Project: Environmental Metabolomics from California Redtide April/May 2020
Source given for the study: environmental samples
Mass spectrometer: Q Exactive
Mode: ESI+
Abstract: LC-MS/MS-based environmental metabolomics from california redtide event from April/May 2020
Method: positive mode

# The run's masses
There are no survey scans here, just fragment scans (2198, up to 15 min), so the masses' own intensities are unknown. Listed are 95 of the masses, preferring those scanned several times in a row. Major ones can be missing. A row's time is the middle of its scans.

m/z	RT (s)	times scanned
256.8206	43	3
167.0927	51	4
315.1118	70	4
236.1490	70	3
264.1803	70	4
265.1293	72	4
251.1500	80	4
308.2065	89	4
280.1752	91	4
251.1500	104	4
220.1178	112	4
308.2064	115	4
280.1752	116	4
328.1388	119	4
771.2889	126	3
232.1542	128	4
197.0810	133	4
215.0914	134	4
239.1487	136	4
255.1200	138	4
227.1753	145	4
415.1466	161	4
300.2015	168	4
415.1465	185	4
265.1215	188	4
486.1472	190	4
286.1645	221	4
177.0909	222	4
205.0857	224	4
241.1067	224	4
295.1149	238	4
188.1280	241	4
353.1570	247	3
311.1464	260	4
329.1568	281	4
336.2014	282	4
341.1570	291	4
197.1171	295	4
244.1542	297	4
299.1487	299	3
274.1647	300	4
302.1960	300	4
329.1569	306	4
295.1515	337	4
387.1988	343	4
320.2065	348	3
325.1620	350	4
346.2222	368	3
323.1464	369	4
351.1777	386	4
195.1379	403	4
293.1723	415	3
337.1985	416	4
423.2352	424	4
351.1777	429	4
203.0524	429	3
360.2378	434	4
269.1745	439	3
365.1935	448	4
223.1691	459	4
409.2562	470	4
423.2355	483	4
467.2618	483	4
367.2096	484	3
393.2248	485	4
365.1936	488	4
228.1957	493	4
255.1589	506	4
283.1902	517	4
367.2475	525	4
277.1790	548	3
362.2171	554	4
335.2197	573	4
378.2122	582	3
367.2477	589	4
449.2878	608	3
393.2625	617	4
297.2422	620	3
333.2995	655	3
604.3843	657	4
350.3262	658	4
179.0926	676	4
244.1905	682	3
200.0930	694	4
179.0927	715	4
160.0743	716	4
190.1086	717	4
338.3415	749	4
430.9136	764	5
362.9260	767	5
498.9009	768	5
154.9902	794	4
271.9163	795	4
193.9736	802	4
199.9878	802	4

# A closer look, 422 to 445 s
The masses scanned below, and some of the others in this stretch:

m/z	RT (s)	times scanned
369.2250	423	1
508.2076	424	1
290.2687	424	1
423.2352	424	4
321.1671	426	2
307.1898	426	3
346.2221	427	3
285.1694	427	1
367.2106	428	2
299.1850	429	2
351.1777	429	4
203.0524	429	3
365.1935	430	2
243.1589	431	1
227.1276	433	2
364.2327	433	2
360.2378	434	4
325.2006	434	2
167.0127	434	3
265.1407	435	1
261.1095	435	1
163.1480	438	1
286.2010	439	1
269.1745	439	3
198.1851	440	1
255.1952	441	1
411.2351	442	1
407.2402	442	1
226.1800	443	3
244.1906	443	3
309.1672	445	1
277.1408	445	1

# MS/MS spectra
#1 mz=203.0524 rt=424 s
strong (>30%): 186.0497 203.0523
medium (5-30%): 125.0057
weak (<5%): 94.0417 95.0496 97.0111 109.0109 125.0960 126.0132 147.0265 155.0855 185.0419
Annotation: [M+H]+, C12H10OS, c1(S(=O)c2ccccc2)ccccc1, Diphenylsulfoxide [level 2].
Peaks: m/z 203.0523 C12H11OS+ precursor | m/z 186.0497 C12H10S+• | m/z 185.0419 C12H9S+ | m/z 155.0855 C12H11+ | m/z 125.0057 C6H5OS+ | m/z 109.0109 C6H5S+ | m/z 97.0111 C5H5S+ | m/z 95.0496 C6H7O+

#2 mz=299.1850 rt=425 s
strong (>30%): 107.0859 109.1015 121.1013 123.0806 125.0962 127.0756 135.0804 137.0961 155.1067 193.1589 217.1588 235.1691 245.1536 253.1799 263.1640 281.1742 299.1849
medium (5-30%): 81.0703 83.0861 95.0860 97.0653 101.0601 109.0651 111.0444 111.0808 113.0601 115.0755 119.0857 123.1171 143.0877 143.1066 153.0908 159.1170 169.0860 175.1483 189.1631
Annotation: Composition C16H27O5+; not identified further. Confidence 0.99.
Peaks: m/z 299.1849 C16H27O5+ precursor | m/z 263.1640 C16H23O3+ | m/z 253.1799 C15H25O3+ | m/z 245.1536 C16H21O2+ | m/z 235.1691 C15H23O2+ | m/z 217.1588 C15H21O+ | m/z 193.1589 C13H21O+ | m/z 175.1483 C13H19+ | m/z 169.0860 C9H13O3+ | m/z 159.1170 C12H15+ | m/z 155.1067 C9H15O2+ | m/z 153.0908 C9H13O2+ | m/z 143.1066 C8H15O2+ | m/z 135.0804 C9H11O+ | m/z 127.0756 C7H11O2+ | m/z 125.0962 C8H13O+ | m/z 123.1171 C9H15+ | m/z 119.0857 C9H11+ | m/z 115.0755 C6H11O2+ | m/z 113.0601 C6H9O2+ | m/z 111.0808 C7H11O+ | m/z 111.0444 C6H7O2+ | m/z 109.1015 C8H13+ | m/z 109.0651 C7H9O+ | m/z 107.0859 C8H11+ | m/z 101.0601 C5H9O2+ | m/z 97.0653 C6H9O+ | m/z 95.0860 C7H11+ | m/z 83.0861 C6H11+ | m/z 81.0703 C6H9+

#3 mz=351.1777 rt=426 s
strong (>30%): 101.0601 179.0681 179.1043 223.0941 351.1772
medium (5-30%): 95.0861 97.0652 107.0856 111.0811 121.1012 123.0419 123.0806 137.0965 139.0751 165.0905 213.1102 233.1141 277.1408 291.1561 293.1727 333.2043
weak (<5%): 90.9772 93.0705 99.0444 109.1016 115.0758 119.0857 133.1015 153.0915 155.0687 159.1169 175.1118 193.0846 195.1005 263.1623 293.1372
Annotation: C17H28NaO6+; most likely C17H28O6 as [M+Na]+. No structure assigned. Confidence 0.80.
Peaks: m/z 351.1772 C17H28NaO6+ precursor | m/z 293.1727 C15H26NaO4+ | m/z 293.1372 C14H22NaO5+ | m/z 277.1408 C14H22NaO4+ | m/z 223.0941 C10H16NaO4+ | m/z 213.1102 C9H18NaO4+ | m/z 193.0846 C9H14NaO3+ | m/z 179.1043 C9H16NaO2+ | m/z 179.0681 C8H12NaO3+ | m/z 175.1118 C12H15O+ | m/z 165.0905 C10H13O2+ | m/z 159.1169 C12H15+ | m/z 139.0751 C8H11O2+ | m/z 133.1015 C10H13+ | m/z 123.0419 C5H8NaO2+ | m/z 119.0857 C9H11+ | m/z 111.0811 C7H11O+ | m/z 109.1016 C8H13+ | m/z 107.0856 C8H11+ | m/z 101.0601 C5H9O2+ | m/z 99.0444 C5H7O2+ | m/z 97.0652 C6H9O+ | m/z 95.0861 C7H11+

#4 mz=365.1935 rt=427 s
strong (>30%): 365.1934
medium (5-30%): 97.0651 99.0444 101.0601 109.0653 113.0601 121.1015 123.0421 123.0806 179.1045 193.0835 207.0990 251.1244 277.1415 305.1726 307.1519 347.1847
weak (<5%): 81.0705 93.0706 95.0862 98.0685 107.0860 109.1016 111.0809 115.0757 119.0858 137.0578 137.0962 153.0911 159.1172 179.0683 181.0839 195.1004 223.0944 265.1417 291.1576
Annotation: Best ion formula, uncertain: C18H30NaO6+. Confidence 0.65.
Peaks: m/z 365.1934 C18H30NaO6+ precursor | m/z 347.1847 C18H28NaO5+ | m/z 307.1519 C15H24NaO5+ | m/z 305.1726 C16H26NaO4+ | m/z 291.1576 C15H24NaO4+ | m/z 277.1415 C14H22NaO4+ | m/z 265.1417 C13H22NaO4+ | m/z 223.0944 C10H16NaO4+ | m/z 207.0990 C10H16NaO3+ | m/z 195.1004 C9H16NaO3+ | m/z 193.0835 C9H14NaO3+ | m/z 181.0839 C8H14NaO3+ | m/z 179.1045 C9H16NaO2+ | m/z 179.0683 C8H12NaO3+ | m/z 159.1172 C12H15+ | m/z 153.0911 C9H13O2+ | m/z 137.0578 C6H10NaO2+ | m/z 123.0421 C5H8NaO2+ | m/z 119.0858 C9H11+ | m/z 115.0757 C6H11O2+ | m/z 113.0601 C6H9O2+ | m/z 111.0809 C7H11O+ | m/z 109.1016 C8H13+ | m/z 109.0653 C7H9O+ | m/z 107.0860 C8H11+ | m/z 101.0601 C5H9O2+ | m/z 99.0444 C5H7O2+ | m/z 97.0651 C6H9O+ | m/z 95.0862 C7H11+ | m/z 93.0706 C7H9+ | m/z 81.0705 C6H9+

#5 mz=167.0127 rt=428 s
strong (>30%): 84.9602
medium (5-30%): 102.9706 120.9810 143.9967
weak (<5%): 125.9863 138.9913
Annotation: Likely inorganic or metal-containing ion. Confidence 0.80.

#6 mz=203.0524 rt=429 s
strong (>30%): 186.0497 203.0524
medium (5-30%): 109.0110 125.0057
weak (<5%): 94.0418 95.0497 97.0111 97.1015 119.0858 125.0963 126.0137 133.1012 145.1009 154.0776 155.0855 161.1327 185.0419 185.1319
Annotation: Tentatively Diphenylsulfoxide, [O-][S+](c1ccccc1)c1ccccc1 (C12H10OS, [M+H]+). Confidence 0.66. Likely class: Benzene and substituted derivatives.
Possible structures for C12H10OS [M+H]+ (probability): Diphenylsulfoxide, [O-][S+](c1ccccc1)c1ccccc1: 0.66 | other: 0.34
Peaks: m/z 203.0524 C12H11OS+ precursor | m/z 186.0497 C12H10S+• | m/z 185.0419 C12H9S+ | m/z 125.0057 C6H5OS+ | m/z 109.0110 C6H5S+ | m/z 97.0111 C5H5S+

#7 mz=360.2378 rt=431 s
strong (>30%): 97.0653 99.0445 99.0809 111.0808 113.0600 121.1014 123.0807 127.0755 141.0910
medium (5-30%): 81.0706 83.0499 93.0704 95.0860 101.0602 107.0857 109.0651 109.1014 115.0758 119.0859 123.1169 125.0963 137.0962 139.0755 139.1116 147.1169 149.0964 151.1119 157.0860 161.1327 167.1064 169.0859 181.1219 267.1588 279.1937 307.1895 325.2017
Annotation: C18H34NO6+; most likely C18H30O6 as [M+NH4]+. No structure assigned. Confidence 0.88.
Peaks: m/z 325.2017 C18H29O5+ | m/z 267.1588 C15H23O4+ | m/z 181.1219 C11H17O2+ | m/z 169.0859 C9H13O3+ | m/z 167.1064 C10H15O2+ | m/z 161.1327 C12H17+ | m/z 157.0860 C8H13O3+ | m/z 151.1119 C10H15O+ | m/z 149.0964 C10H13O+ | m/z 147.1169 C11H15+ | m/z 141.0910 C8H13O2+ | m/z 139.1116 C9H15O+ | m/z 139.0755 C8H11O2+ | m/z 127.0755 C7H11O2+ | m/z 125.0963 C8H13O+ | m/z 123.1169 C9H15+ | m/z 119.0859 C9H11+ | m/z 115.0758 C6H11O2+ | m/z 113.0600 C6H9O2+ | m/z 111.0808 C7H11O+ | m/z 109.1014 C8H13+ | m/z 109.0651 C7H9O+ | m/z 107.0857 C8H11+ | m/z 101.0602 C5H9O2+ | m/z 99.0809 C6H11O+ | m/z 99.0445 C5H7O2+ | m/z 97.0653 C6H9O+ | m/z 95.0860 C7H11+ | m/z 93.0704 C7H9+ | m/z 83.0499 C5H7O+ | m/z 81.0706 C6H9+

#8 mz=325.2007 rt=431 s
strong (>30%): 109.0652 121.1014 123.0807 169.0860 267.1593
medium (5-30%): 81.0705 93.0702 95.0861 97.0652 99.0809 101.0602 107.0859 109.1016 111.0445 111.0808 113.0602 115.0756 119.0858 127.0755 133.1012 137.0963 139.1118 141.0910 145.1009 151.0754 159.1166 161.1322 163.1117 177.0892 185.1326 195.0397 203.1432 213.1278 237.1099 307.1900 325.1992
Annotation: Composition C18H29O5+; not identified further. Confidence 0.99.
Peaks: m/z 325.1992 C18H29O5+ precursor | m/z 267.1593 C15H23O4+ | m/z 213.1278 C15H17O+ | m/z 203.1432 C14H19O+ | m/z 169.0860 C9H13O3+ | m/z 163.1117 C11H15O+ | m/z 161.1322 C12H17+ | m/z 159.1166 C12H15+ | m/z 151.0754 C9H11O2+ | m/z 145.1009 C11H13+ | m/z 141.0910 C8H13O2+ | m/z 139.1118 C9H15O+ | m/z 133.1012 C10H13+ | m/z 127.0755 C7H11O2+ | m/z 119.0858 C9H11+ | m/z 115.0756 C6H11O2+ | m/z 113.0602 C6H9O2+ | m/z 111.0808 C7H11O+ | m/z 111.0445 C6H7O2+ | m/z 109.1016 C8H13+ | m/z 109.0652 C7H9O+ | m/z 107.0859 C8H11+ | m/z 101.0602 C5H9O2+ | m/z 99.0809 C6H11O+ | m/z 97.0652 C6H9O+ | m/z 95.0861 C7H11+ | m/z 93.0702 C7H9+ | m/z 81.0705 C6H9+

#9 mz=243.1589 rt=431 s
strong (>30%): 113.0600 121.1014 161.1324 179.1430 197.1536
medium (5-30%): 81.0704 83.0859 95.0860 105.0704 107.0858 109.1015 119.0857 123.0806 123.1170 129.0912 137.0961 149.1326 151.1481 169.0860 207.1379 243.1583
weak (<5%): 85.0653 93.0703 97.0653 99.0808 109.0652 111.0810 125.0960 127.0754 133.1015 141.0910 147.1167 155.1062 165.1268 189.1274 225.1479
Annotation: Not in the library, but it fragments like FA 12:2;O2 offset by +14.0157 = +CH2. Likely C13H22O4, observed as [M+H]+. The scaffold is a hypothesis.
Peaks: m/z 243.1583 C13H23O4+ precursor | m/z 207.1379 C13H19O2+ | m/z 197.1536 C12H21O2+ | m/z 189.1274 C13H17O+ | m/z 179.1430 C12H19O+ | m/z 165.1268 C11H17O+ | m/z 161.1324 C12H17+ | m/z 155.1062 C9H15O2+ | m/z 151.1481 C11H19+ | m/z 147.1167 C11H15+ | m/z 141.0910 C8H13O2+ | m/z 133.1015 C10H13+ | m/z 127.0754 C7H11O2+ | m/z 123.1170 C9H15+ | m/z 119.0857 C9H11+ | m/z 113.0600 C6H9O2+ | m/z 111.0810 C7H11O+ | m/z 109.1015 C8H13+ | m/z 109.0652 C7H9O+ | m/z 107.0858 C8H11+ | m/z 105.0704 C8H9+ | m/z 99.0808 C6H11O+ | m/z 97.0653 C6H9O+ | m/z 95.0860 C7H11+ | m/z 93.0703 C7H9+ | m/z 85.0653 C5H9O+ | m/z 83.0859 C6H11+ | m/z 81.0704 C6H9+

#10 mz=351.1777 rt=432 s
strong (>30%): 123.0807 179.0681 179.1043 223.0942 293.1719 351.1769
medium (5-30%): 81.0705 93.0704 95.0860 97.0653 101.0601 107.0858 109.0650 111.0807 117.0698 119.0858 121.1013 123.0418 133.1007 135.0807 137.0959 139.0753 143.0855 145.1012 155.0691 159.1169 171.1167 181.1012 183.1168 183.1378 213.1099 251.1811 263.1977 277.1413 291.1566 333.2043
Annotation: C17H28NaO6+; most likely C17H28O6 as [M+Na]+. No structure assigned. Confidence 0.76.
Peaks: m/z 351.1769 C17H28NaO6+ precursor | m/z 291.1566 C15H24NaO4+ | m/z 277.1413 C14H22NaO4+ | m/z 263.1977 C15H28NaO2+ | m/z 223.0942 C10H16NaO4+ | m/z 213.1099 C9H18NaO4+ | m/z 183.1378 C11H19O2+ | m/z 183.1168 C14H15+ | m/z 181.1012 C14H13+ | m/z 179.1043 C9H16NaO2+ | m/z 179.0681 C8H12NaO3+ | m/z 171.1167 C13H15+ | m/z 159.1169 C12H15+ | m/z 155.0691 C6H12NaO3+ | m/z 145.1012 C11H13+ | m/z 143.0855 C11H11+ | m/z 139.0753 C8H11O2+ | m/z 135.0807 C9H11O+ | m/z 133.1007 C10H13+ | m/z 123.0418 C5H8NaO2+ | m/z 119.0858 C9H11+ | m/z 117.0698 C9H9+ | m/z 111.0807 C7H11O+ | m/z 109.0650 C7H9O+ | m/z 107.0858 C8H11+ | m/z 101.0601 C5H9O2+ | m/z 97.0653 C6H9O+ | m/z 95.0860 C7H11+ | m/z 93.0704 C7H9+ | m/z 81.0705 C6H9+

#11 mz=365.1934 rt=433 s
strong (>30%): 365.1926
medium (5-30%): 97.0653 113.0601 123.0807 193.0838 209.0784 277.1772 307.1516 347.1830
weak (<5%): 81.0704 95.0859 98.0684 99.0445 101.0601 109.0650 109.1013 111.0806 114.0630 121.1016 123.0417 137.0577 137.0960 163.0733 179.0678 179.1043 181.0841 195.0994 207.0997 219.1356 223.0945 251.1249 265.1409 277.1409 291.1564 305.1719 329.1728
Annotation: Elutes with scan 7, and the two masses fit one molecule, C18H30O6, as [M+NH4]+ there and [M+Na]+ here. So this ion is probably C18H30NaO6+.
Peaks: m/z 365.1926 C18H30NaO6+ precursor | m/z 347.1830 C18H28NaO5+ | m/z 307.1516 C15H24NaO5+ | m/z 291.1564 C15H24NaO4+ | m/z 277.1772 C15H26NaO3+ | m/z 277.1409 C14H22NaO4+ | m/z 265.1409 C13H22NaO4+ | m/z 251.1249 C12H20NaO4+ | m/z 223.0945 C10H16NaO4+ | m/z 219.1356 C12H20NaO2+ | m/z 209.0784 C9H14NaO4+ | m/z 207.0997 C10H16NaO3+ | m/z 195.0994 C9H16NaO3+ | m/z 193.0838 C9H14NaO3+ | m/z 181.0841 C8H14NaO3+ | m/z 179.1043 C9H16NaO2+ | m/z 179.0678 C8H12NaO3+ | m/z 163.0733 C8H12NaO2+ | m/z 137.0577 C6H10NaO2+ | m/z 123.0417 C5H8NaO2+ | m/z 113.0601 C6H9O2+ | m/z 111.0806 C7H11O+ | m/z 109.1013 C8H13+ | m/z 109.0650 C7H9O+ | m/z 101.0601 C5H9O2+ | m/z 99.0445 C5H7O2+ | m/z 97.0653 C6H9O+ | m/z 95.0859 C7H11+ | m/z 81.0704 C6H9+

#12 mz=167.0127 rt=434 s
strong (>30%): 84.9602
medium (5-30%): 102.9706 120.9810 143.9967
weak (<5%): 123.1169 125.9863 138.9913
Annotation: Likely inorganic or metal-containing ion. Confidence 0.80.

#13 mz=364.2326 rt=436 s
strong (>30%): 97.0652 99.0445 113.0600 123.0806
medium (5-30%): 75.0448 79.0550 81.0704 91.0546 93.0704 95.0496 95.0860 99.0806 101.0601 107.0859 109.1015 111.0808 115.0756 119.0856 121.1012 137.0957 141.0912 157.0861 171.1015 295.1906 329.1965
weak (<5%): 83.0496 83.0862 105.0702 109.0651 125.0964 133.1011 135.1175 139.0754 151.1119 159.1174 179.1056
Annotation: C17H34NO7+; most likely C17H30O7 as [M+NH4]+. No structure assigned. Confidence 0.99.
Peaks: m/z 329.1965 C17H29O6+ | m/z 171.1015 C9H15O3+ | m/z 159.1174 C12H15+ | m/z 157.0861 C8H13O3+ | m/z 141.0912 C8H13O2+ | m/z 139.0754 C8H11O2+ | m/z 133.1011 C10H13+ | m/z 119.0856 C9H11+ | m/z 115.0756 C6H11O2+ | m/z 113.0600 C6H9O2+ | m/z 111.0808 C7H11O+ | m/z 109.1015 C8H13+ | m/z 109.0651 C7H9O+ | m/z 107.0859 C8H11+ | m/z 105.0702 C8H9+ | m/z 101.0601 C5H9O2+ | m/z 99.0806 C6H11O+ | m/z 99.0445 C5H7O2+ | m/z 97.0652 C6H9O+ | m/z 95.0860 C7H11+ | m/z 95.0496 C6H7O+ | m/z 93.0704 C7H9+ | m/z 91.0546 C7H7+ | m/z 81.0704 C6H9+ | m/z 79.0550 C6H7+ | m/z 75.0448 C3H7O2+

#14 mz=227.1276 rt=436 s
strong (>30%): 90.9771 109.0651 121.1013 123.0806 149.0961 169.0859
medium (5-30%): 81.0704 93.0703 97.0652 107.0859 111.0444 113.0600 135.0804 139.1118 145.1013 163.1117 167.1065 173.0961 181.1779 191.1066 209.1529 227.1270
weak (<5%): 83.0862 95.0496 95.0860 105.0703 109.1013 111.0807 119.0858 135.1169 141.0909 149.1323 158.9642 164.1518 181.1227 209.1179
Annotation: C12H19O4+; most likely C12H18O4 as [M+H]+. No structure assigned. Confidence 0.83.
Peaks: m/z 227.1270 C12H19O4+ precursor | m/z 209.1179 C12H17O3+ | m/z 191.1066 C12H15O2+ | m/z 173.0961 C12H13O+ | m/z 169.0859 C9H13O3+ | m/z 167.1065 C10H15O2+ | m/z 163.1117 C11H15O+ | m/z 149.0961 C10H13O+ | m/z 145.1013 C11H13+ | m/z 139.1118 C9H15O+ | m/z 135.0804 C9H11O+ | m/z 119.0858 C9H11+ | m/z 113.0600 C6H9O2+ | m/z 111.0444 C6H7O2+ | m/z 109.0651 C7H9O+ | m/z 107.0859 C8H11+ | m/z 97.0652 C6H9O+ | m/z 95.0860 C7H11+ | m/z 93.0703 C7H9+ | m/z 81.0704 C6H9+

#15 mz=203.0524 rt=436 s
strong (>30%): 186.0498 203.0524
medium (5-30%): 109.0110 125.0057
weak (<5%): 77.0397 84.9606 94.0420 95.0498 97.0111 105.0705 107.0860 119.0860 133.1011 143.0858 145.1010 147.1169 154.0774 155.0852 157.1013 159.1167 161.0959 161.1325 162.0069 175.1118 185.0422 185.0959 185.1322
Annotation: Tentatively Diphenylsulfoxide, [O-][S+](c1ccccc1)c1ccccc1 (C12H10OS, [M+H]+). Confidence 0.65.
Possible structures for C12H10OS [M+H]+ (probability): Diphenylsulfoxide, [O-][S+](c1ccccc1)c1ccccc1: 0.65 | other: 0.35
Peaks: m/z 203.0524 C12H11OS+ precursor | m/z 186.0498 C12H10S+• | m/z 185.0422 C12H9S+ | m/z 125.0057 C6H5OS+ | m/z 109.0110 C6H5S+ | m/z 97.0111 C5H5S+

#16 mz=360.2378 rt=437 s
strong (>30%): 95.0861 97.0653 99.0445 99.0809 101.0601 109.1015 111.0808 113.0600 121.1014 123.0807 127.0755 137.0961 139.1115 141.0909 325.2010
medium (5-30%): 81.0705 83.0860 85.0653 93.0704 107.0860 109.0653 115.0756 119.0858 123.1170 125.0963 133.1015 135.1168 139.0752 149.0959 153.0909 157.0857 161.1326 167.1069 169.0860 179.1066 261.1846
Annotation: C18H34NO6+; most likely C18H30O6 as [M+NH4]+. No structure assigned. Confidence 0.88.
Peaks: m/z 325.2010 C18H29O5+ | m/z 261.1846 C17H25O2+ | m/z 179.1066 C11H15O2+ | m/z 169.0860 C9H13O3+ | m/z 167.1069 C10H15O2+ | m/z 161.1326 C12H17+ | m/z 157.0857 C8H13O3+ | m/z 153.0909 C9H13O2+ | m/z 149.0959 C10H13O+ | m/z 141.0909 C8H13O2+ | m/z 139.1115 C9H15O+ | m/z 139.0752 C8H11O2+ | m/z 135.1168 C10H15+ | m/z 133.1015 C10H13+ | m/z 127.0755 C7H11O2+ | m/z 125.0963 C8H13O+ | m/z 123.1170 C9H15+ | m/z 119.0858 C9H11+ | m/z 115.0756 C6H11O2+ | m/z 113.0600 C6H9O2+ | m/z 111.0808 C7H11O+ | m/z 109.1015 C8H13+ | m/z 109.0653 C7H9O+ | m/z 107.0860 C8H11+ | m/z 101.0601 C5H9O2+ | m/z 99.0809 C6H11O+ | m/z 99.0445 C5H7O2+ | m/z 97.0653 C6H9O+ | m/z 95.0861 C7H11+ | m/z 93.0704 C7H9+ | m/z 85.0653 C5H9O+ | m/z 83.0860 C6H11+ | m/z 81.0705 C6H9+

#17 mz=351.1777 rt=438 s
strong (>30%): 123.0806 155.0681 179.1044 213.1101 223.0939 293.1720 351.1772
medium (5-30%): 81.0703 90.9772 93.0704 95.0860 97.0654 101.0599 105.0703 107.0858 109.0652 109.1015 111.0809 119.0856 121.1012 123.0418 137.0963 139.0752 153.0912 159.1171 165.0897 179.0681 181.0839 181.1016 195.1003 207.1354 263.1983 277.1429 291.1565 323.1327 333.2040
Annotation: C17H28NaO6+; most likely C17H28O6 as [M+Na]+. No structure assigned. Confidence 0.77.
Peaks: m/z 351.1772 C17H28NaO6+ precursor | m/z 293.1720 C15H26NaO4+ | m/z 291.1565 C15H24NaO4+ | m/z 263.1983 C15H28NaO2+ | m/z 223.0939 C10H16NaO4+ | m/z 213.1101 C9H18NaO4+ | m/z 207.1354 C11H20NaO2+ | m/z 195.1003 C9H16NaO3+ | m/z 181.1016 C14H13+ | m/z 181.0839 C8H14NaO3+ | m/z 179.1044 C9H16NaO2+ | m/z 179.0681 C8H12NaO3+ | m/z 165.0897 C8H14NaO2+ | m/z 159.1171 C12H15+ | m/z 155.0681 C6H12NaO3+ | m/z 153.0912 C9H13O2+ | m/z 139.0752 C8H11O2+ | m/z 123.0418 C5H8NaO2+ | m/z 119.0856 C9H11+ | m/z 111.0809 C7H11O+ | m/z 109.1015 C8H13+ | m/z 109.0652 C7H9O+ | m/z 107.0858 C8H11+ | m/z 105.0703 C8H9+ | m/z 101.0599 C5H9O2+ | m/z 97.0654 C6H9O+ | m/z 95.0860 C7H11+ | m/z 93.0704 C7H9+ | m/z 81.0703 C6H9+

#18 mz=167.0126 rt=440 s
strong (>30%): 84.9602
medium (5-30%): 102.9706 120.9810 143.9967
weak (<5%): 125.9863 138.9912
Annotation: Likely inorganic or metal-containing ion. Confidence 0.80.

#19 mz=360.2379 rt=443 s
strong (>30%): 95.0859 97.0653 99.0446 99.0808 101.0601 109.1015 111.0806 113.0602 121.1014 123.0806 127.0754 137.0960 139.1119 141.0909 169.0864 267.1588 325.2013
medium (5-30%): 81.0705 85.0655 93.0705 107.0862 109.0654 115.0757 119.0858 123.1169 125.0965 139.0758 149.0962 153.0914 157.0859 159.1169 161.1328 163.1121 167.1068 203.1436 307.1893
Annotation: C18H34NO6+; most likely C18H30O6 as [M+NH4]+. No structure assigned. Confidence 0.76.
Peaks: m/z 325.2013 C18H29O5+ | m/z 267.1588 C15H23O4+ | m/z 169.0864 C9H13O3+ | m/z 167.1068 C10H15O2+ | m/z 163.1121 C11H15O+ | m/z 161.1328 C12H17+ | m/z 159.1169 C12H15+ | m/z 157.0859 C8H13O3+ | m/z 153.0914 C9H13O2+ | m/z 149.0962 C10H13O+ | m/z 141.0909 C8H13O2+ | m/z 139.1119 C9H15O+ | m/z 139.0758 C8H11O2+ | m/z 127.0754 C7H11O2+ | m/z 125.0965 C8H13O+ | m/z 123.1169 C9H15+ | m/z 119.0858 C9H11+ | m/z 115.0757 C6H11O2+ | m/z 113.0602 C6H9O2+ | m/z 111.0806 C7H11O+ | m/z 109.1015 C8H13+ | m/z 109.0654 C7H9O+ | m/z 107.0862 C8H11+ | m/z 101.0601 C5H9O2+ | m/z 99.0808 C6H11O+ | m/z 99.0446 C5H7O2+ | m/z 97.0653 C6H9O+ | m/z 95.0859 C7H11+ | m/z 93.0705 C7H9+ | m/z 85.0655 C5H9O+ | m/z 81.0705 C6H9+

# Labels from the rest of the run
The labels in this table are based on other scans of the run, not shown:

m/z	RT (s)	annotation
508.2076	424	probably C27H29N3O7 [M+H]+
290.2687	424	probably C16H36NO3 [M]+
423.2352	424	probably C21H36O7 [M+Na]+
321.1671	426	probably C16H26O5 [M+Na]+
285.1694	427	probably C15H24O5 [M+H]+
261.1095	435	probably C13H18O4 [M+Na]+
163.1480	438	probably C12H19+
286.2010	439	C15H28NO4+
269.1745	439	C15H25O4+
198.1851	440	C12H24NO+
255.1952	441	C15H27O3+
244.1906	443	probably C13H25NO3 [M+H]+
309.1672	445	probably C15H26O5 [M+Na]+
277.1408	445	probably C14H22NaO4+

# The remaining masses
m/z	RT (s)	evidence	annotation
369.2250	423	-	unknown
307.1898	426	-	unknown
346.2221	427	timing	probably [M+NH4]+ of the molecule that gives 351.1777 (C17H28O6)
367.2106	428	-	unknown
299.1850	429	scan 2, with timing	probably [M+H]+ of the molecule that gives 321.1671 (C16H26O5)
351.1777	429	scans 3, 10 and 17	probably C17H28O6 [M+Na]+
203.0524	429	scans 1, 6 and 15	putatively Diphenylsulfoxide, C12H10OS [M+H]+, usually a lab contaminant
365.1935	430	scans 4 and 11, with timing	probably [M+Na]+ of the molecule that gives 360.2378 (C18H30O6)
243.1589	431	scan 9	probably C13H22O4 [M+H]+
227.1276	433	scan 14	probably C12H18O4 [M+H]+
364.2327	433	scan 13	probably C17H30O7 [M+NH4]+
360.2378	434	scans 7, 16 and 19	probably C18H30O6 [M+NH4]+
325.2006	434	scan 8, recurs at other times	C18H29O5+ (perhaps background, or a peak's tail)
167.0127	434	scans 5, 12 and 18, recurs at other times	probably an inorganic or metal-containing ion (perhaps background, or a peak's tail)
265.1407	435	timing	probably [M+Na]+ of the molecule that gives 243.1589 (C13H22O4)
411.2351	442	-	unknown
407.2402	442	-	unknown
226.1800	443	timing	probably [M+H-H2O]+ of the molecule that gives 244.1906 (C13H25NO3)

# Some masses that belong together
- At 426 s, 2 masses probably come from one molecule, C16H26O5: 321.1671 [M+Na]+ and 299.1850 [M+H]+.
- At 429 s, 2 masses probably come from one molecule, C17H28O6: 351.1777 [M+Na]+ and 346.2221 [M+NH4]+.
- At 431 s, 2 masses probably come from one molecule, C13H22O4: 243.1589 [M+H]+ and 265.1407 [M+Na]+.
- At 434 s, 2 masses probably come from one molecule, C18H30O6: 360.2378 [M+NH4]+ and 365.1935 [M+Na]+.
- At 443 s, 2 masses probably come from one molecule, C13H25NO3: 244.1906 [M+H]+ and 226.1800 [M+H-H2O]+.